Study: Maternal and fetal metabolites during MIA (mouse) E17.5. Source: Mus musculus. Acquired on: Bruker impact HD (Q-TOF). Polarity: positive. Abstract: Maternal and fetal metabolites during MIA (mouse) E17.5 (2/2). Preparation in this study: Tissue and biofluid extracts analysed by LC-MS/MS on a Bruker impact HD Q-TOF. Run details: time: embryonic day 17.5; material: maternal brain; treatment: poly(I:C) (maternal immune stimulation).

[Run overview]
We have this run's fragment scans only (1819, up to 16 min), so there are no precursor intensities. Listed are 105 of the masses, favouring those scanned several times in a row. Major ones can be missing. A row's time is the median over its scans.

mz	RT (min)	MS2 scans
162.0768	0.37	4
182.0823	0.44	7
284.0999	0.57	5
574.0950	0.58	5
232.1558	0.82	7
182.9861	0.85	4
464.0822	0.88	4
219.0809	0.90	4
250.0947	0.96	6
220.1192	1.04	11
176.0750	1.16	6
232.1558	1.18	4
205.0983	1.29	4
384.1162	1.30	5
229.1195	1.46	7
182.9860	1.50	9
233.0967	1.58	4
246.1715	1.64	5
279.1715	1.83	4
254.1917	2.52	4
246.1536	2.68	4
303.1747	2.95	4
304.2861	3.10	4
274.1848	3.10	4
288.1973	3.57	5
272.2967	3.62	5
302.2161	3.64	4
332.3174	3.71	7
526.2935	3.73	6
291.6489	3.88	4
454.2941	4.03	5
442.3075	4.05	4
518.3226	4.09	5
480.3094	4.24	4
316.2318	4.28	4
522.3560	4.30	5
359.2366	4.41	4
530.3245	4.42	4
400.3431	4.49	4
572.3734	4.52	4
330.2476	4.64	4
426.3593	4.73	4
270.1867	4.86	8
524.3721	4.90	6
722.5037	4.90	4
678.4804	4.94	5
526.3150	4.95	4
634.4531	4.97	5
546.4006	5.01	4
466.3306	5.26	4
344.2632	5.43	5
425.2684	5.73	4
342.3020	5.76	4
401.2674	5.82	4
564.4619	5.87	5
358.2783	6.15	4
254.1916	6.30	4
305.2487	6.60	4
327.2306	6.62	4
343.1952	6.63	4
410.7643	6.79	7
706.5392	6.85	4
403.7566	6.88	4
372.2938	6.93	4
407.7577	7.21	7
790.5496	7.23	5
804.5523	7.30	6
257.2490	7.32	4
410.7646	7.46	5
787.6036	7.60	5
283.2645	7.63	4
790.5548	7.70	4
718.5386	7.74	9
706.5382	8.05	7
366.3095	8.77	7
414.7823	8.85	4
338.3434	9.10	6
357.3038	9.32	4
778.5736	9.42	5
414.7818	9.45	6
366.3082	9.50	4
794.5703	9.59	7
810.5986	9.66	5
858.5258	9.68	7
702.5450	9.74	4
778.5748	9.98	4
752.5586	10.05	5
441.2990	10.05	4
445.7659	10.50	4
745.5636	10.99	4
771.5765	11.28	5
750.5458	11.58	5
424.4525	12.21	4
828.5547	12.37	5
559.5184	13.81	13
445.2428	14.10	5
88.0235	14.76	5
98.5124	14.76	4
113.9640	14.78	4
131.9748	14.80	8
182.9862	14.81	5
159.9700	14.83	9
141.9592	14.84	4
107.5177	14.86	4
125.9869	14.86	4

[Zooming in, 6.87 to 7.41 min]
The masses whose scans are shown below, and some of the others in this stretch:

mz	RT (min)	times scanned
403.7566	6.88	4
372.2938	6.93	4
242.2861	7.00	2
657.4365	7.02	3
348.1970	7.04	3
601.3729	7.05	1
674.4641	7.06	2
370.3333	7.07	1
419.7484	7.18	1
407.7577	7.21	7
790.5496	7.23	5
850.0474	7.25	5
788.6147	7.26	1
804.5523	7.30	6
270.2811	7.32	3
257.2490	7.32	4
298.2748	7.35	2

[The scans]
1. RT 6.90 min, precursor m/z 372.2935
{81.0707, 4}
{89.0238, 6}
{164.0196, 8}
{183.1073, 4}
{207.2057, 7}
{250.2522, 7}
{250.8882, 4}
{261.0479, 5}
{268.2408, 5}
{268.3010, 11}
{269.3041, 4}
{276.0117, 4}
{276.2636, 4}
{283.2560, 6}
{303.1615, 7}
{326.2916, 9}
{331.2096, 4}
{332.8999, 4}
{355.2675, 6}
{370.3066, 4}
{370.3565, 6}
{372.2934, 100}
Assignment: Best ion formula, uncertain: C21H42NO2S+. This scan alone may not settle the call.

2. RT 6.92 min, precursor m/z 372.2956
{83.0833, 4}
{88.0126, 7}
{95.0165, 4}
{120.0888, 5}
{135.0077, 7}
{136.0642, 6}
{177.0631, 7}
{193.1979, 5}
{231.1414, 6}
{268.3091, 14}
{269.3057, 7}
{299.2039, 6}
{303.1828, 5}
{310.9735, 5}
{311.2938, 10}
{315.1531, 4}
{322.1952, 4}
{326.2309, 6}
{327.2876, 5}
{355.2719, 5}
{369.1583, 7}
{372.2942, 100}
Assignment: Best ion formula, uncertain: C21H42NO2S+. This scan alone may not settle the call.

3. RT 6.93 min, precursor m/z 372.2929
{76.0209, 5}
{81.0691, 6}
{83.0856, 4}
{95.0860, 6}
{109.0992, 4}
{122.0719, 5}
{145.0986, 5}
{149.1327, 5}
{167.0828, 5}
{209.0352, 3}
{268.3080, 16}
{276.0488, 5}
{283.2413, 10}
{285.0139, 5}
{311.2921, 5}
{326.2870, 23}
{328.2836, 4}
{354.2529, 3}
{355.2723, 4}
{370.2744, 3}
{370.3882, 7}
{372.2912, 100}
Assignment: Best ion formula, uncertain: C21H42NO2S+. This scan alone may not settle the call.

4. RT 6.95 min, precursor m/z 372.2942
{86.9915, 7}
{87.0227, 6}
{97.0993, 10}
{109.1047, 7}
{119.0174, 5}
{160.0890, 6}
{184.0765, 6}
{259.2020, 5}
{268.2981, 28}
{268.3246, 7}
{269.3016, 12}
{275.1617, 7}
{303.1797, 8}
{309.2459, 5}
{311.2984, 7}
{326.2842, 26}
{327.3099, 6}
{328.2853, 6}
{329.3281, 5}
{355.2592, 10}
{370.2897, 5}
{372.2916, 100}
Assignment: Best ion formula, uncertain: C21H42NO2S+. This scan alone may not settle the call.

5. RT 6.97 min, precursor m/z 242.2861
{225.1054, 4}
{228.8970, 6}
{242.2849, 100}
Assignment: Best ion formula, uncertain: C16H36N+. This scan alone may not settle the call.

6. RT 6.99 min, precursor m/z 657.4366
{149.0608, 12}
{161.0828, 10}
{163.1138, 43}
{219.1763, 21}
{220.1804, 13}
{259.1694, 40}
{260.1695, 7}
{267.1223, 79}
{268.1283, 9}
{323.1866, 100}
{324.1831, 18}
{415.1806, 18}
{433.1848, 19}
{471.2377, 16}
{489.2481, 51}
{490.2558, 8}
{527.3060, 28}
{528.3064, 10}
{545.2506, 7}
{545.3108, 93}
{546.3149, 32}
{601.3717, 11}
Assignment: [M+H]+ of C39H60O8; a weak lead is CC(C)(C)c1cc(CCC(=O)OCC(CO)(CO)COC(=O)CCc2cc(C(C)(C)C)c(O)c(C(C)(C)C)c2)cc(C(C)(C)C)c1O or something close to it. Confidence 0.52. Likely class: Benzene and substituted derivatives.
Ranked candidates for C39H60O8 [M+H]+: CC(C)(C)c1cc(CCC(=O)OCC(CO)(CO)COC(=O)CCc2cc(C(C)(C)C)c(O)c(C(C)(C)C)c2)cc(C(C)(C)C)c1O 0.35; CC(C)(C)c1cc(CCC(=O)OCC(C)(COC(=O)CCc2cc(C(C)(C)C)c(O)c(C(C)(C)C)c2)C(O)O)cc(C(C)(C)C)c1O 0.04; other 0.61
Peak formulas, by exact mass: 601.3717 = C35H53O8+ loss of C4H8; 545.3108 = C31H45O8+; 489.2481 = C27H37O8+; 471.2377 = C27H35O7+; 433.1848 = C23H29O8+; 323.1866 = C18H27O5+; 267.1223 = C14H19O5+; 259.1694 = C17H23O2+; 149.0608 = C9H9O2+

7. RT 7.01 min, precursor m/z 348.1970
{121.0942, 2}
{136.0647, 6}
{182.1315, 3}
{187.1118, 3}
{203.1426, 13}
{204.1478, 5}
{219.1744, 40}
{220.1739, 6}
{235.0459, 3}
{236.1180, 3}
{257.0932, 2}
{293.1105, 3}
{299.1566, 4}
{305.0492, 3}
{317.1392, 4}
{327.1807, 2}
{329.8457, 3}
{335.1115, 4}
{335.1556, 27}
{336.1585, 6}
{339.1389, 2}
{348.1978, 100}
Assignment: Best ion formula, uncertain: C23H26NO2+.

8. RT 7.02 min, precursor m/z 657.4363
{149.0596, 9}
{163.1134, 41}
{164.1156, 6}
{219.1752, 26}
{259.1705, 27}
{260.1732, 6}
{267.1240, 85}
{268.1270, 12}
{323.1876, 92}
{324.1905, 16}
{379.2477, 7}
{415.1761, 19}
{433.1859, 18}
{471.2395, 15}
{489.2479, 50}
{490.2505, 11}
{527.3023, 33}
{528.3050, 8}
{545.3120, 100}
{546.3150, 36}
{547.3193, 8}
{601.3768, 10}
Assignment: [M+H]+ of C39H60O8; a weak lead is CC(C)(C)c1cc(CCC(=O)OCC(CO)(CO)COC(=O)CCc2cc(C(C)(C)C)c(O)c(C(C)(C)C)c2)cc(C(C)(C)C)c1O or something close to it. Confidence 0.52. Likely class: Benzene and substituted derivatives.
Ranked candidates for C39H60O8 [M+H]+: CC(C)(C)c1cc(CCC(=O)OCC(CO)(CO)COC(=O)CCc2cc(C(C)(C)C)c(O)c(C(C)(C)C)c2)cc(C(C)(C)C)c1O 0.36; CC(C)(C)c1cc(CCC(=O)OCC(C)(COC(=O)CCc2cc(C(C)(C)C)c(O)c(C(C)(C)C)c2)C(O)O)cc(C(C)(C)C)c1O 0.04; other 0.60
Peak formulas, by exact mass: 601.3768 = C35H53O8+ loss of C4H8; 545.3120 = C31H45O8+; 527.3023 = C31H43O7+; 489.2479 = C27H37O8+; 471.2395 = C27H35O7+; 433.1859 = C23H29O8+; 415.1761 = C23H27O7+; 379.2477 = C22H35O5+; 323.1876 = C18H27O5+; 267.1240 = C14H19O5+; 259.1705 = C17H23O2+; 219.1752 = C15H23O+; 149.0596 = C9H9O2+

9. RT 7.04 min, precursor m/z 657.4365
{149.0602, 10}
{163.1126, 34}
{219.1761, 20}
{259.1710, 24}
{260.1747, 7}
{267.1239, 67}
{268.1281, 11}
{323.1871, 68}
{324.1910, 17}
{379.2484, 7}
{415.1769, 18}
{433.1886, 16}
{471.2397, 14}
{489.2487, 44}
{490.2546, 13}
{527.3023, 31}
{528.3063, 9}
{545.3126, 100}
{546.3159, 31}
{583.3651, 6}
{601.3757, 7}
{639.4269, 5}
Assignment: [M+H]+ of C39H60O8; a weak lead is CC(C)(C)c1cc(CCC(=O)OCC(CO)(CO)COC(=O)CCc2cc(C(C)(C)C)c(O)c(C(C)(C)C)c2)cc(C(C)(C)C)c1O or something close to it. Confidence 0.52.
Ranked candidates for C39H60O8 [M+H]+: CC(C)(C)c1cc(CCC(=O)OCC(CO)(CO)COC(=O)CCc2cc(C(C)(C)C)c(O)c(C(C)(C)C)c2)cc(C(C)(C)C)c1O 0.36; CC(C)(C)c1cc(CCC(=O)OCC(C)(COC(=O)CCc2cc(C(C)(C)C)c(O)c(C(C)(C)C)c2)C(O)O)cc(C(C)(C)C)c1O 0.04; other 0.60
Peak formulas, by exact mass: 639.4269 = C39H59O7+ loss of H2O; 601.3757 = C35H53O8+ loss of C4H8; 583.3651 = C35H51O7+ loss of C4H10O; 545.3126 = C31H45O8+; 527.3023 = C31H43O7+; 489.2487 = C27H37O8+; 471.2397 = C27H35O7+; 433.1886 = C23H29O8+; 415.1769 = C23H27O7+; 379.2484 = C22H35O5+; 323.1871 = C18H27O5+; 267.1239 = C14H19O5+; 259.1710 = C17H23O2+; 163.1126 = C11H15O+; 149.0602 = C9H9O2+

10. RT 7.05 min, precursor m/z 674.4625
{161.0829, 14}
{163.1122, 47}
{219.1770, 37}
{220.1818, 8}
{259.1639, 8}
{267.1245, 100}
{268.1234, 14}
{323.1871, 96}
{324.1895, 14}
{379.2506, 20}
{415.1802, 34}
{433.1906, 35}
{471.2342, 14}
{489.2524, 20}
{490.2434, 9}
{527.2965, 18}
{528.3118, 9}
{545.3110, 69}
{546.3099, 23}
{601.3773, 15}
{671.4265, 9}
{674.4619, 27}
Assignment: Elutes with scan 6, and the two masses fit one molecule, C39H60O8, as [M+H]+ there and [M+NH4]+ here. The ion is then C39H64NO8+.
Peak formulas, by exact mass: 674.4619 = C39H64NO8+ precursor; 601.3773 = C35H53O8+ loss of C4H11N; 546.3099 = C30H44NO8+; 545.3110 = C31H45O8+; 490.2434 = C26H36NO8+; 323.1871 = C18H27O5+; 268.1234 = C21H16+•; 267.1245 = C14H19O5+; 163.1122 = C11H15O+; 161.0829 = C10H11NO+•

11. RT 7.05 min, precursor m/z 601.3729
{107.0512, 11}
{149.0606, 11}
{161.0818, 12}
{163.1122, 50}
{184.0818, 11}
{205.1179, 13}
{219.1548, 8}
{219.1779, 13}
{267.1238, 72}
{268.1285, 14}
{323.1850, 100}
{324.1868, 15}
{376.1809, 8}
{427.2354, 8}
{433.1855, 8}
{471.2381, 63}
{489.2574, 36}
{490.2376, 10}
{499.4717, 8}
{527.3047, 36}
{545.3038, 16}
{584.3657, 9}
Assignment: Best ion formula, uncertain: C35H53O8+. Confidence 0.55.
Ranked candidates for C35H52O8 [M+H]+: CC(C)(C)c1cc(CCC(=O)OCC(CO)(CO)COC(=O)CCc2cc(C(C)(C)C)c(O)c(C(C)(C)C)c2)ccc1O (in silico) 0.13; other 0.87
Peak formulas, by exact mass: 471.2381 = C27H35O7+; 433.1855 = C23H29O8+; 427.2354 = C22H35O8+; 323.1850 = C18H27O5+; 267.1238 = C14H19O5+; 163.1122 = C11H15O+; 161.0818 = C7H13O4+; 149.0606 = C9H9O2+

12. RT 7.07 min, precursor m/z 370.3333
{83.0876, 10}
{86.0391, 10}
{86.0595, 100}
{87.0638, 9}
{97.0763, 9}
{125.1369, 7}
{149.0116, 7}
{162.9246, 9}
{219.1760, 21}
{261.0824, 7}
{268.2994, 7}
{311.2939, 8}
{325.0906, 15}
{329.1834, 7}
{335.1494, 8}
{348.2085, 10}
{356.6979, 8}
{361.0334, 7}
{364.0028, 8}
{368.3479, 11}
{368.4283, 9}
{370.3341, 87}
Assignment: Best ion formula, uncertain: C22H44NO3+. Confidence 0.88.
Peak formulas, by exact mass: 370.3341 = C22H44NO3+ precursor; 311.2939 = C20H39O2+ loss of C2H5NO; 268.2994 = C18H38N+; 86.0595 = C4H8NO+

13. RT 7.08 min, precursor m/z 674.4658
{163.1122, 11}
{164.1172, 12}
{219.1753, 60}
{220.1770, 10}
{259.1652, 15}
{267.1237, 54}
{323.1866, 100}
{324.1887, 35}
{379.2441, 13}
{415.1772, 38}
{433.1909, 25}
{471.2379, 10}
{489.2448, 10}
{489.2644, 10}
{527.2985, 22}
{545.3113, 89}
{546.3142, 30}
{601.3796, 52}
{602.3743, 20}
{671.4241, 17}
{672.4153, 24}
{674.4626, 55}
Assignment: Comes out with scan 6, and the two masses fit one molecule, C39H60O8, as [M+H]+ there and [M+NH4]+ here. [M+NH4]+ of C39H60O8; best candidate, uncertain: CC(C)(C)c1cc(CCC(=O)OCC(CO)(CO)COC(=O)CCc2cc(C(C)(C)C)c(O)c(C(C)(C)C)c2)cc(C(C)(C)C)c1O. This scan alone may not settle the call. Confidence 0.65.
Ranked candidates for C39H60O8 [M+NH4]+: CC(C)(C)c1cc(CCC(=O)OCC(CO)(CO)COC(=O)CCc2cc(C(C)(C)C)c(O)c(C(C)(C)C)c2)cc(C(C)(C)C)c1O 0.65; other 0.35
Peak formulas, by exact mass: 674.4626 = C39H64NO8+ precursor; 545.3113 = C31H45O8+; 489.2448 = C27H37O8+; 323.1866 = C18H27O5+; 267.1237 = C14H19O5+; 219.1753 = C15H23O+; 163.1122 = C11H15O+

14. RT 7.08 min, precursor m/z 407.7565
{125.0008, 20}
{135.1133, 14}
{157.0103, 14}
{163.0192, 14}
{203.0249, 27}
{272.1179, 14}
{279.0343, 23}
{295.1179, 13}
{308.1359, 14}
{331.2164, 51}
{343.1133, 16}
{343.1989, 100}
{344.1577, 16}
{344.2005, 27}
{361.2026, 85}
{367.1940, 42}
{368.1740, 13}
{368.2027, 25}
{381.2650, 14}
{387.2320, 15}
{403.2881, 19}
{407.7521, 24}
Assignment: Formula: undetermined. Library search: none.

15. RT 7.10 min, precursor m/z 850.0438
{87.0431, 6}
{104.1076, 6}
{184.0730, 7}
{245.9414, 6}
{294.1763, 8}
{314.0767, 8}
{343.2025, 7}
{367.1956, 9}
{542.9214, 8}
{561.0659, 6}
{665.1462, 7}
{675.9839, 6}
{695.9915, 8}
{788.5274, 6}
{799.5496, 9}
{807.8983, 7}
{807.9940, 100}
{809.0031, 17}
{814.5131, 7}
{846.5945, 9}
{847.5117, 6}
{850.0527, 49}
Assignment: Losses from the precursor: C3H6 to 807.9940. Low-mass fragments fit 104.1076 C5H14NO+, 87.0431 C4H7O2+. Formula: undetermined. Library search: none.

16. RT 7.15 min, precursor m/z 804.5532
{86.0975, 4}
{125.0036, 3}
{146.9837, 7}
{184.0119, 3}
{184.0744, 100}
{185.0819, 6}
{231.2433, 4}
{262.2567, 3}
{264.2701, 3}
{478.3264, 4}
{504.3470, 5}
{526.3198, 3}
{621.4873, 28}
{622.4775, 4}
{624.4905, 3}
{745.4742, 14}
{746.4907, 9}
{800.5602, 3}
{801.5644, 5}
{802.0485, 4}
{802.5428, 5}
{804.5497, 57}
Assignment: Likely the lipid PC 38:7 (C46H78NO8P, [M+H]+). Confidence 0.89.
Peak formulas, by exact mass: 804.5497 = C46H79NO8P+ precursor; 504.3470 = C26H51NO6P+; 185.0819 = C9H13O4+; 146.9837 = C4H4O4P+; 86.0975 = C5H12N+

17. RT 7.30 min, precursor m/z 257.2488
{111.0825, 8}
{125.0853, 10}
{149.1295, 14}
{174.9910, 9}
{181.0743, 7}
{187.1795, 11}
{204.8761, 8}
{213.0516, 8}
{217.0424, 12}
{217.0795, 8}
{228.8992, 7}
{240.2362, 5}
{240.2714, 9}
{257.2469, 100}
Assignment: Best ion formula, uncertain: C16H33O2+. This scan alone may not settle the call.

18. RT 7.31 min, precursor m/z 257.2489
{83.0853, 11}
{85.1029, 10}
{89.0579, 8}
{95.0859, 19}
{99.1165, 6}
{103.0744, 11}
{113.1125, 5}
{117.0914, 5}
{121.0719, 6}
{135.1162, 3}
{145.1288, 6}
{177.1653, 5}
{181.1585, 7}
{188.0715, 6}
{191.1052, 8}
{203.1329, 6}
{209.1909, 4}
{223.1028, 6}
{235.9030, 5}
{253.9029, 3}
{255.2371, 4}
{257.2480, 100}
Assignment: [M+H]+ of C16H32O2; a weak lead is Ethyl myristate, CCCCCCCCCCCCCC(=O)OCC or something close to it.

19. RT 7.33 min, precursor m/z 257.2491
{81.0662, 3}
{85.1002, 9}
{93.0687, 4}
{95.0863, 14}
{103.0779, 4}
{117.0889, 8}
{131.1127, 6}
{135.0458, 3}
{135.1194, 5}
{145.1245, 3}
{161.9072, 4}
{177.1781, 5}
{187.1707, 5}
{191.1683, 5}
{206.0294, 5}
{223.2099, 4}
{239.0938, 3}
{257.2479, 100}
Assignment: Likely formula C16H32O2 ([M+H]+, ion C16H33O2+).

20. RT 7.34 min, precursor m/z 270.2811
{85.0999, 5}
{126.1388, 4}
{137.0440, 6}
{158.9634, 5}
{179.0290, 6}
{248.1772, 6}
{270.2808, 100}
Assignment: Best ion formula, uncertain: C17H36NO+. This scan alone may not settle the call.

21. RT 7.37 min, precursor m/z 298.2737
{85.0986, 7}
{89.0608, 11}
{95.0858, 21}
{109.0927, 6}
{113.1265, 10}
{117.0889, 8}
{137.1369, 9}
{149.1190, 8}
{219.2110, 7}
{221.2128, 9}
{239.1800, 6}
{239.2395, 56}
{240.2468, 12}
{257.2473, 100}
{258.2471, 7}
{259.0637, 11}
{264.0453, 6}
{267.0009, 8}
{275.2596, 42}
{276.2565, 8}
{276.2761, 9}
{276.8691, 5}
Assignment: Composition C18H36NO2+; not identified further. This scan alone may not settle the call. Confidence 0.95.
Peak formulas, by exact mass: 257.2473 = C16H33O2+ loss of C2H3N; 219.2110 = C16H27+; 95.0858 = C7H11+

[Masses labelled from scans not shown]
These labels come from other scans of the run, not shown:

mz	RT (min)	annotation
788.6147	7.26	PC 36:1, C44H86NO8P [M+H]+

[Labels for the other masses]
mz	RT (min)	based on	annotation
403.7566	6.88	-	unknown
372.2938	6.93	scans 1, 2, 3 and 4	tentatively C21H42NO2S+
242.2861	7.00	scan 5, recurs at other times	tentatively C16H36N+ (perhaps background, or a peak's tail)
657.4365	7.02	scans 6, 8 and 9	tentatively CC(C)(C)c1cc(CCC(=O)OCC(CO)(CO)COC(=O)CCc2cc(C(C)(C)C)c(O)c(C(C)(C)C)c2)cc(C(C)(C)C)c1O or an isomer, C39H60O8 [M+H]+, usually a lab contaminant
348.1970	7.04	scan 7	tentatively C23H26NO2+
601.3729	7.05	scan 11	tentatively C35H53O8+
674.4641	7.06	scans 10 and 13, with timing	probably [M+NH4]+ of the molecule that gives 657.4365 (C39H60O8), usually a lab contaminant
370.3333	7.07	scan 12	tentatively C22H44NO3+
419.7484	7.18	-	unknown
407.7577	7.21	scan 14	unknown
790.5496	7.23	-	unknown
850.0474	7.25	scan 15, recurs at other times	unknown (perhaps background, or a peak's tail)
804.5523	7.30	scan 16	likely PC 38:7, C46H78NO8P [M+H]+
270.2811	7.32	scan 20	tentatively C17H36NO+
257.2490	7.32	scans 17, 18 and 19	tentatively Ethyl myristate or an isomer, C16H32O2 [M+H]+
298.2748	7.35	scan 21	probably C18H36NO2+

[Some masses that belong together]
- At 7.02 min, 2 masses probably come from one molecule, tentatively CC(C)(C)c1cc(CCC(=O)OCC(CO)(CO)COC(=O)CCc2cc(C(C)(C)C)c(O)c(C(C)(C)C)c2)cc(C(C)(C)C)c1O or an isomer (C39H60O8), usually a lab contaminant: 657.4365 [M+H]+ and 674.4641 [M+NH4]+.